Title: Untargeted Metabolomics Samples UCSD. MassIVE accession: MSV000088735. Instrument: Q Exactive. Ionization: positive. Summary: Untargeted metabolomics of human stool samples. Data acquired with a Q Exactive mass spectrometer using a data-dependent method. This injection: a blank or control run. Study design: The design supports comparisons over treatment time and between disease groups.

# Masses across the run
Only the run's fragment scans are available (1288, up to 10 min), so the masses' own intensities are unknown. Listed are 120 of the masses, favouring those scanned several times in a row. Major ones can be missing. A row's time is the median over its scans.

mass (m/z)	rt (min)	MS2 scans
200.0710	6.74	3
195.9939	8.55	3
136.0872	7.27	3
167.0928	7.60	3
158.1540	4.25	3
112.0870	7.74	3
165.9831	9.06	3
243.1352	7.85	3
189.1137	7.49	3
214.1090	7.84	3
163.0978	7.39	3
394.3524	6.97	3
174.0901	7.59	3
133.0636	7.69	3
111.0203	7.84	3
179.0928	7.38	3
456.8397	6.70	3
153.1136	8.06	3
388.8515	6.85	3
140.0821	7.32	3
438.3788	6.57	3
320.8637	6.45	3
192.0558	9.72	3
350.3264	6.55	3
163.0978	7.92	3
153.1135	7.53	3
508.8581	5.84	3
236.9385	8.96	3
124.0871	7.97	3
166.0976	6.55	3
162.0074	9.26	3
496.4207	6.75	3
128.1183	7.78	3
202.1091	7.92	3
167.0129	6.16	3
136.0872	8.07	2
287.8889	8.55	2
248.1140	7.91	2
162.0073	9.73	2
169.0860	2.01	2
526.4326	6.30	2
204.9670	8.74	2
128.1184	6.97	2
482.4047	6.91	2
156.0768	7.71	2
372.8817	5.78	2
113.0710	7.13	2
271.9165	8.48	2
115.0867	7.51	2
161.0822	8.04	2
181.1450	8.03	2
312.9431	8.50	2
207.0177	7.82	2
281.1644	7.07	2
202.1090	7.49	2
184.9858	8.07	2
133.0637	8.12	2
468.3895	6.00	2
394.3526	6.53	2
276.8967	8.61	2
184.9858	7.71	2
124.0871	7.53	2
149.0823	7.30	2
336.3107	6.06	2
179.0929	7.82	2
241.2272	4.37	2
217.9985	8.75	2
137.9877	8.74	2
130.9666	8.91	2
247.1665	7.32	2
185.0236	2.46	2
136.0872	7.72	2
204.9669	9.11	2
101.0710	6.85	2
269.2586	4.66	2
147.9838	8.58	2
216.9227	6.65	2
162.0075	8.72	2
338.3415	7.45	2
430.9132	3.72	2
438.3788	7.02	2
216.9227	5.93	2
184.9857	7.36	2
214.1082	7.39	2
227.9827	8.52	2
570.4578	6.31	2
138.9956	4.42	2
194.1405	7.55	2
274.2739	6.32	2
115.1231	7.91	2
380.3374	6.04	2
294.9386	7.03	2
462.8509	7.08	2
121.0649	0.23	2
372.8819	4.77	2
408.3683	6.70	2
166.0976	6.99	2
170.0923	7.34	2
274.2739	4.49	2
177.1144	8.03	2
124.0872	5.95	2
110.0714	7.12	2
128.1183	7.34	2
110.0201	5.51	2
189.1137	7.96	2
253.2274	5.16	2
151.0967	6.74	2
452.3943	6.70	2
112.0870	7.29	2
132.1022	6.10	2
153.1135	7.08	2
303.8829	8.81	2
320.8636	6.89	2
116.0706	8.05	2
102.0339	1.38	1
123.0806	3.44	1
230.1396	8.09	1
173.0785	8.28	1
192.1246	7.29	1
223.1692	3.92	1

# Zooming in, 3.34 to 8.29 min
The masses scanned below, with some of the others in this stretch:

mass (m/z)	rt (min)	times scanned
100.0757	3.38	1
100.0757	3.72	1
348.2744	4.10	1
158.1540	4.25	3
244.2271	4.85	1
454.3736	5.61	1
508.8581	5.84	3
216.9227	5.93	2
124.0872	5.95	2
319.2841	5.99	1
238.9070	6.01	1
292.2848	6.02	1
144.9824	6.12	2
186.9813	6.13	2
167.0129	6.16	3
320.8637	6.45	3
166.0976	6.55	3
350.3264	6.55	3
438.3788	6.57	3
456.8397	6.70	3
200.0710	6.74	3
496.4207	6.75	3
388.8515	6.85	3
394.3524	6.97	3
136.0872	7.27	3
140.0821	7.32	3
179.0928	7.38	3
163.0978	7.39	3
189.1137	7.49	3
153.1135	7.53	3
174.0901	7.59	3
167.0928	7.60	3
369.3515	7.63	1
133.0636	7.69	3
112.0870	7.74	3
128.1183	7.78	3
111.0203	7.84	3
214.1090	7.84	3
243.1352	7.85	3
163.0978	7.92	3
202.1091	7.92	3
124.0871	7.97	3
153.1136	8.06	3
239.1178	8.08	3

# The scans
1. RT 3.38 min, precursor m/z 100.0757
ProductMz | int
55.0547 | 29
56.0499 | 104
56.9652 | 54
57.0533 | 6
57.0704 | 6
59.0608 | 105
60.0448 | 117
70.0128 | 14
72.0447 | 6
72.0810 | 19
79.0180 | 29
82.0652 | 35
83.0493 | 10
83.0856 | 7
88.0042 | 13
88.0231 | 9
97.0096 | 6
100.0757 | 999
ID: The ion is C5H10NO+.
Chance of each structure for C5H11NO2 [M+H-H2O]+: 5-aminopentanoate, NCCCCC(=O)O (0.06) | Norvaline, CCCC(N)C(=O)O (0.04) | something else (0.90)
Annotated peaks: 55.0547 C4H7+ (loss of CH3NO) | 56.0499 C3H6N+ (loss of C2H4O) | 57.0704 C4H9+ (loss of HNCO) | 60.0448 C2H6NO+ (loss of C3H4) | 72.0447 C3H6NO+ (loss of C2H4) | 72.0810 C4H10N+ (loss of CO) | 82.0652 C5H8N+ (loss of H2O) | 83.0493 C5H7O+ (loss of NH3) | 100.0757 C5H10NO+ (precursor)

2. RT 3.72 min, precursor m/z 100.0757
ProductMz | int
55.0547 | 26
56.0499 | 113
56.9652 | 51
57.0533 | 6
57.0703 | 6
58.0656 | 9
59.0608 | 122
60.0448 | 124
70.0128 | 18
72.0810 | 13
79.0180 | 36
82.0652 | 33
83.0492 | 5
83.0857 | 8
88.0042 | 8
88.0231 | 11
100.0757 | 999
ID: The ion is C5H10NO+.
Chance of each structure for C5H11NO2 [M+H-H2O]+: 5-aminopentanoate, NCCCCC(=O)O (0.06) | Norvaline, CCCC(N)C(=O)O (0.04) | something else (0.90)
Annotated peaks: 55.0547 C4H7+ (loss of CH3NO) | 56.0499 C3H6N+ (loss of C2H4O) | 57.0703 C4H9+ (loss of HNCO) | 58.0656 C3H8N+ (loss of C2H2O) | 60.0448 C2H6NO+ (loss of C3H4) | 72.0810 C4H10N+ (loss of CO) | 82.0652 C5H8N+ (loss of H2O) | 83.0492 C5H7O+ (loss of NH3) | 100.0757 C5H10NO+ (precursor)

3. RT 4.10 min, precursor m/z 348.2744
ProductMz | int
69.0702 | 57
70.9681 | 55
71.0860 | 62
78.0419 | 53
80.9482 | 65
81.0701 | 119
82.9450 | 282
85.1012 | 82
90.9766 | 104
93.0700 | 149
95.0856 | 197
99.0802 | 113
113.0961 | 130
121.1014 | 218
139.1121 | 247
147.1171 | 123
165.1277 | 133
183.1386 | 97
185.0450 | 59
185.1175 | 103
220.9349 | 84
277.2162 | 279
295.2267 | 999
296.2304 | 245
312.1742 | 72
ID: C18H38NO5+; most likely C18H34O5 as [M+NH4]+. No structure assigned. Likely class: Fatty Acyls.
Annotated peaks: 69.0702 C5H9+ | 71.0860 C5H11+ | 81.0701 C6H9+ | 85.1012 C6H13+ | 93.0700 C7H9+ | 95.0856 C7H11+ | 99.0802 C6H11O+ | 113.0961 C7H13O+ | 121.1014 C9H13+ | 139.1121 C9H15O+ | 147.1171 C11H15+ | 165.1277 C11H17O+ | 183.1386 C11H19O2+ | 185.1175 C10H17O3+ | 277.2162 C18H29O2+ | 295.2267 C18H31O3+ (loss of 2 H2O + NH3)

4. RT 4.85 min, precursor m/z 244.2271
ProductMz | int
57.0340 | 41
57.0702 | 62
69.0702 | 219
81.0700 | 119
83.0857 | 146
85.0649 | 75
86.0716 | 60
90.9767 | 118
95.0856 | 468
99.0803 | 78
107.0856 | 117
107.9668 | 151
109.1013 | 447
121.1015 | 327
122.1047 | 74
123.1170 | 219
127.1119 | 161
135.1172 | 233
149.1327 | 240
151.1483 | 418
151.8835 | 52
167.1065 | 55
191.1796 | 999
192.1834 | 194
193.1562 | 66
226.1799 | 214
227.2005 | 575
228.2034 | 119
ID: The ion is C14H30NO2+.
Annotated peaks: 57.0340 C3H5O+ | 57.0702 C4H9+ | 69.0702 C5H9+ | 81.0700 C6H9+ | 83.0857 C6H11+ | 85.0649 C5H9O+ | 95.0856 C7H11+ | 99.0803 C6H11O+ | 107.0856 C8H11+ | 109.1013 C8H13+ | 121.1015 C9H13+ | 123.1170 C9H15+ | 127.1119 C8H15O+ | 149.1327 C11H17+ | 151.1483 C11H19+ | 191.1796 C14H23+ (loss of 2 H2O + NH3) | 227.2005 C14H27O2+ (loss of NH3)

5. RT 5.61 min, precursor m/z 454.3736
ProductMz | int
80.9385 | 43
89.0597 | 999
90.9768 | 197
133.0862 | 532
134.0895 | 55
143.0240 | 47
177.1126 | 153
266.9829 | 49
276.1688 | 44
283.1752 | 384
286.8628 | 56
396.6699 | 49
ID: C23H52NO7+; most likely C23H48O7 as [M+NH4]+. No structure assigned.
Chance of each structure for C23H48O7 [M+NH4]+: CCCCCCCCCCCOCCOCCOCCOCCOCCOCCO (0.13) | CCCCCCCCCC(C)OCCOCCOCCOCCOCCOCCO (in silico) (0.11) | CCCCCCC(CCCC)OCCOCCOCCOCCOCCOCCO (0.03) | CCCCCCCCC(CC)OCCOCCOCCOCCOCCOCCO (in silico) (0.03) | something else (0.70)
Annotated peaks: 89.0597 C4H9O2+ | 133.0862 C6H13O3+ | 177.1126 C8H17O4+ | 283.1752 C12H27O7+

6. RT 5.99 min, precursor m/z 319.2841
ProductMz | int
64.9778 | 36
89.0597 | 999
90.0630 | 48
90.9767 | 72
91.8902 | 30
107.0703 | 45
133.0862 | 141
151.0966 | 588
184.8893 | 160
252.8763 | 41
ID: [M+H]+ of C18H38O4; probably Triethylene Glycol Monododecyl Ether, CCCCCCCCCCCCOCCOCCOCCO or a near isomer.
Annotated peaks: 107.0703 C4H11O3+ | 151.0966 C6H15O4+

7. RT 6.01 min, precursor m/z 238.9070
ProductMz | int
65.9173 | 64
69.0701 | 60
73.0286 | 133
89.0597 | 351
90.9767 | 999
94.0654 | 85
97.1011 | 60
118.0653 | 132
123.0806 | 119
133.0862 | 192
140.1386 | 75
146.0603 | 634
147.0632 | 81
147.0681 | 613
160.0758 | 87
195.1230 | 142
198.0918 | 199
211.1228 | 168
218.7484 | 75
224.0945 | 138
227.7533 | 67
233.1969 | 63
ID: No confident match or formula.

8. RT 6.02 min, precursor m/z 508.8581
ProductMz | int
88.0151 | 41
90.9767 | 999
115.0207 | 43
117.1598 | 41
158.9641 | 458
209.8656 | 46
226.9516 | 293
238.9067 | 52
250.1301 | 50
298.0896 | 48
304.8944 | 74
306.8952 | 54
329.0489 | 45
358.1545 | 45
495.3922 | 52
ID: Reads as inorganic or metal-containing ion.

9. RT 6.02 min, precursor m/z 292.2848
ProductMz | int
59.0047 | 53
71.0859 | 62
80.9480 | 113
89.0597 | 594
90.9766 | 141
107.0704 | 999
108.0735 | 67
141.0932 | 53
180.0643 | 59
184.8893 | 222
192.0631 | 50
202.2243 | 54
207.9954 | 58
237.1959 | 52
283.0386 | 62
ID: [M+NH4]+ of C16H34O3; a weak lead is 2-(2-dodecoxyethoxy)ethanol, CCCCCCCCCCCCOCCOCCO or something close to it. A better scan would help confirm this.
Annotated peaks: 71.0859 C5H11+ | 107.0704 C4H11O3+

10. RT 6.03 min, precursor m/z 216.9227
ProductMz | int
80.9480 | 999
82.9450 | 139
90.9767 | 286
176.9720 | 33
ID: Reads as salt cluster ion (C2O2ClF3Na3+).

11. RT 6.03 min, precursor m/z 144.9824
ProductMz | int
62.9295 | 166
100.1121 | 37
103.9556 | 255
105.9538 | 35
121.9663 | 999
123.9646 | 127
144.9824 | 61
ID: Reads as inorganic or metal-containing ion.

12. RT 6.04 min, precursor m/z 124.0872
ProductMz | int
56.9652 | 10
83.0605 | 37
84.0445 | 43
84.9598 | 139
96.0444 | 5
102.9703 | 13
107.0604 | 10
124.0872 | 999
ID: Ion formula probably C6H10N3+. The call may need more than this one scan.

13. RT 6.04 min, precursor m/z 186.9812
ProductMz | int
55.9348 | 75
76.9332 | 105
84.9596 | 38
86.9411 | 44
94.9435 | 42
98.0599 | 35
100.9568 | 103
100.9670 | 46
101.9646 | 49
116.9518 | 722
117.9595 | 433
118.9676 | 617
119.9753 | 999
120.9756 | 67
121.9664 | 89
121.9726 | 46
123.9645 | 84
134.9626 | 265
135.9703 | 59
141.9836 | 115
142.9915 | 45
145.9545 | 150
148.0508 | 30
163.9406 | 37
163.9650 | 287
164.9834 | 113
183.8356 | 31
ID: Reads as inorganic or metal-containing ion.

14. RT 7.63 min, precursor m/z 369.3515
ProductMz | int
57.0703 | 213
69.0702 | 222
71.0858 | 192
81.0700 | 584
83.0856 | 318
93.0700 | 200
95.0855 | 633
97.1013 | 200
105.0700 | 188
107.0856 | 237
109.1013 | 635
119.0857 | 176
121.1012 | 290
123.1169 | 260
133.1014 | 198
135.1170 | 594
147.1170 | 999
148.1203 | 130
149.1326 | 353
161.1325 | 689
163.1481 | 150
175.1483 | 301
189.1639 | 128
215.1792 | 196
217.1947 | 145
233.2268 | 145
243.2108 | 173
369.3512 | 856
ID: The ion is C27H45+.
Annotated peaks: 57.0703 C4H9+ | 69.0702 C5H9+ | 71.0858 C5H11+ | 81.0700 C6H9+ | 83.0856 C6H11+ | 93.0700 C7H9+ | 95.0855 C7H11+ | 97.1013 C7H13+ | 105.0700 C8H9+ | 107.0856 C8H11+ | 109.1013 C8H13+ | 119.0857 C9H11+ | 121.1012 C9H13+ | 123.1169 C9H15+ | 133.1014 C10H13+ | 135.1170 C10H15+ | 147.1170 C11H15+ | 149.1326 C11H17+ | 161.1325 C12H17+ | 163.1481 C12H19+ | 175.1483 C13H19+ | 189.1639 C14H21+ | 215.1792 C16H23+ | 217.1947 C16H25+ | 233.2268 C17H29+ | 243.2108 C18H27+ | 369.3512 C27H45+ (precursor)

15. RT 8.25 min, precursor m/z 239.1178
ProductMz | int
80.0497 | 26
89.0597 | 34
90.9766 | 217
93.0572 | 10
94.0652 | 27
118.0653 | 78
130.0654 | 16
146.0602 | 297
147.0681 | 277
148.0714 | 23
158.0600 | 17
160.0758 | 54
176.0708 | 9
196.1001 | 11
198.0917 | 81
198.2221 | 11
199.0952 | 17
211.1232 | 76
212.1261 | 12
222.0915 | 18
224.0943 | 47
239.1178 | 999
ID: C15H15N2O+; most likely C15H14N2O as [M+H]+. No structure assigned.
Chance of each structure for C15H14N2O [M+H]+: 1-methyl-3-(pyridin-4-ylmethyl)-3H-indol-2-one, CN1C(=O)C(Cc2ccncc2)c2ccccc21 (0.10) | 1-methyl-3-(pyridin-3-ylmethyl)-3H-indol-2-one, CN1C(=O)C(Cc2cccnc2)c2ccccc21 (0.03) | something else (0.87)
Annotated peaks: 80.0497 C5H6N+ | 94.0652 C6H8N+ | 118.0653 C8H8N+ | 130.0654 C9H8N+ | 146.0602 C9H8NO+ (loss of C6H7N) | 147.0681 C9H9NO+• | 158.0600 C10H8NO+ (loss of C5H7N) | 160.0758 C10H10NO+ (loss of C5H5N) | 198.0917 C13H12NO+ (loss of C2H3N) | 211.1232 C14H15N2+ (loss of CO) | 222.0915 C15H12NO+ (loss of NH3) | 224.0943 C14H12N2O+• | 239.1178 C15H15N2O+ (precursor)

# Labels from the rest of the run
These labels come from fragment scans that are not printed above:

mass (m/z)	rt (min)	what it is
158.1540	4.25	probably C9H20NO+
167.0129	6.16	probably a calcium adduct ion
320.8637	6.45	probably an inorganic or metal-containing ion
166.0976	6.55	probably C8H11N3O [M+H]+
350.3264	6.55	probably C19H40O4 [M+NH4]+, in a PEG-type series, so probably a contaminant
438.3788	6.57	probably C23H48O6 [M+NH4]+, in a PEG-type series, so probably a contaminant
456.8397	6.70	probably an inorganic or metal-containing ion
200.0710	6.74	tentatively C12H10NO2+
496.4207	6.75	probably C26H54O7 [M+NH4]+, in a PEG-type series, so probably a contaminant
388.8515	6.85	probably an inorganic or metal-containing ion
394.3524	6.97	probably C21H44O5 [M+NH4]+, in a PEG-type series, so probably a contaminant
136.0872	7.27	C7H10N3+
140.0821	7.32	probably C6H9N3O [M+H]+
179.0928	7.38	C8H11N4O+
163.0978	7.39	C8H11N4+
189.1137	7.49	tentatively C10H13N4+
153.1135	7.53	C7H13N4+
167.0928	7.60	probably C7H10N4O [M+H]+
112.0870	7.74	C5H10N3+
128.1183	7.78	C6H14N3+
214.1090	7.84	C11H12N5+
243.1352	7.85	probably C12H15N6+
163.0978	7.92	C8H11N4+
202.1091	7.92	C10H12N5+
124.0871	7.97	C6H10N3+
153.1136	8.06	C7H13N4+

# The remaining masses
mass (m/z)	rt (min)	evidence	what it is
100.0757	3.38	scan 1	C5H10NO+
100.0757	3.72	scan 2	C5H10NO+
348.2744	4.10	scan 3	probably C18H34O5 [M+NH4]+
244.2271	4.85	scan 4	C14H30NO2+
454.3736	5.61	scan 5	probably C23H48O7 [M+NH4]+
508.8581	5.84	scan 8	probably an inorganic or metal-containing ion
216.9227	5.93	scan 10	probably a salt cluster ion
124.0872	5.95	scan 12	tentatively C6H10N3+
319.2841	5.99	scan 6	likely Triethylene Glycol Monododecyl Ether or an isomer, C18H38O4 [M+H]+, usually a lab contaminant
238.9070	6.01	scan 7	unknown
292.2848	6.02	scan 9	tentatively 2-(2-dodecoxyethoxy)ethanol or an isomer, C16H34O3 [M+NH4]+, usually a lab contaminant
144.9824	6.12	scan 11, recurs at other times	probably an inorganic or metal-containing ion (perhaps background, or a peak's tail)
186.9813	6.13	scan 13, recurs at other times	probably an inorganic or metal-containing ion (perhaps background, or a peak's tail)
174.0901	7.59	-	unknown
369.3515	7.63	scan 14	C27H45+
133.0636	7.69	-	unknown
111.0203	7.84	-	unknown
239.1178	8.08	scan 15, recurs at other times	probably C15H14N2O [M+H]+ (perhaps background, or a peak's tail)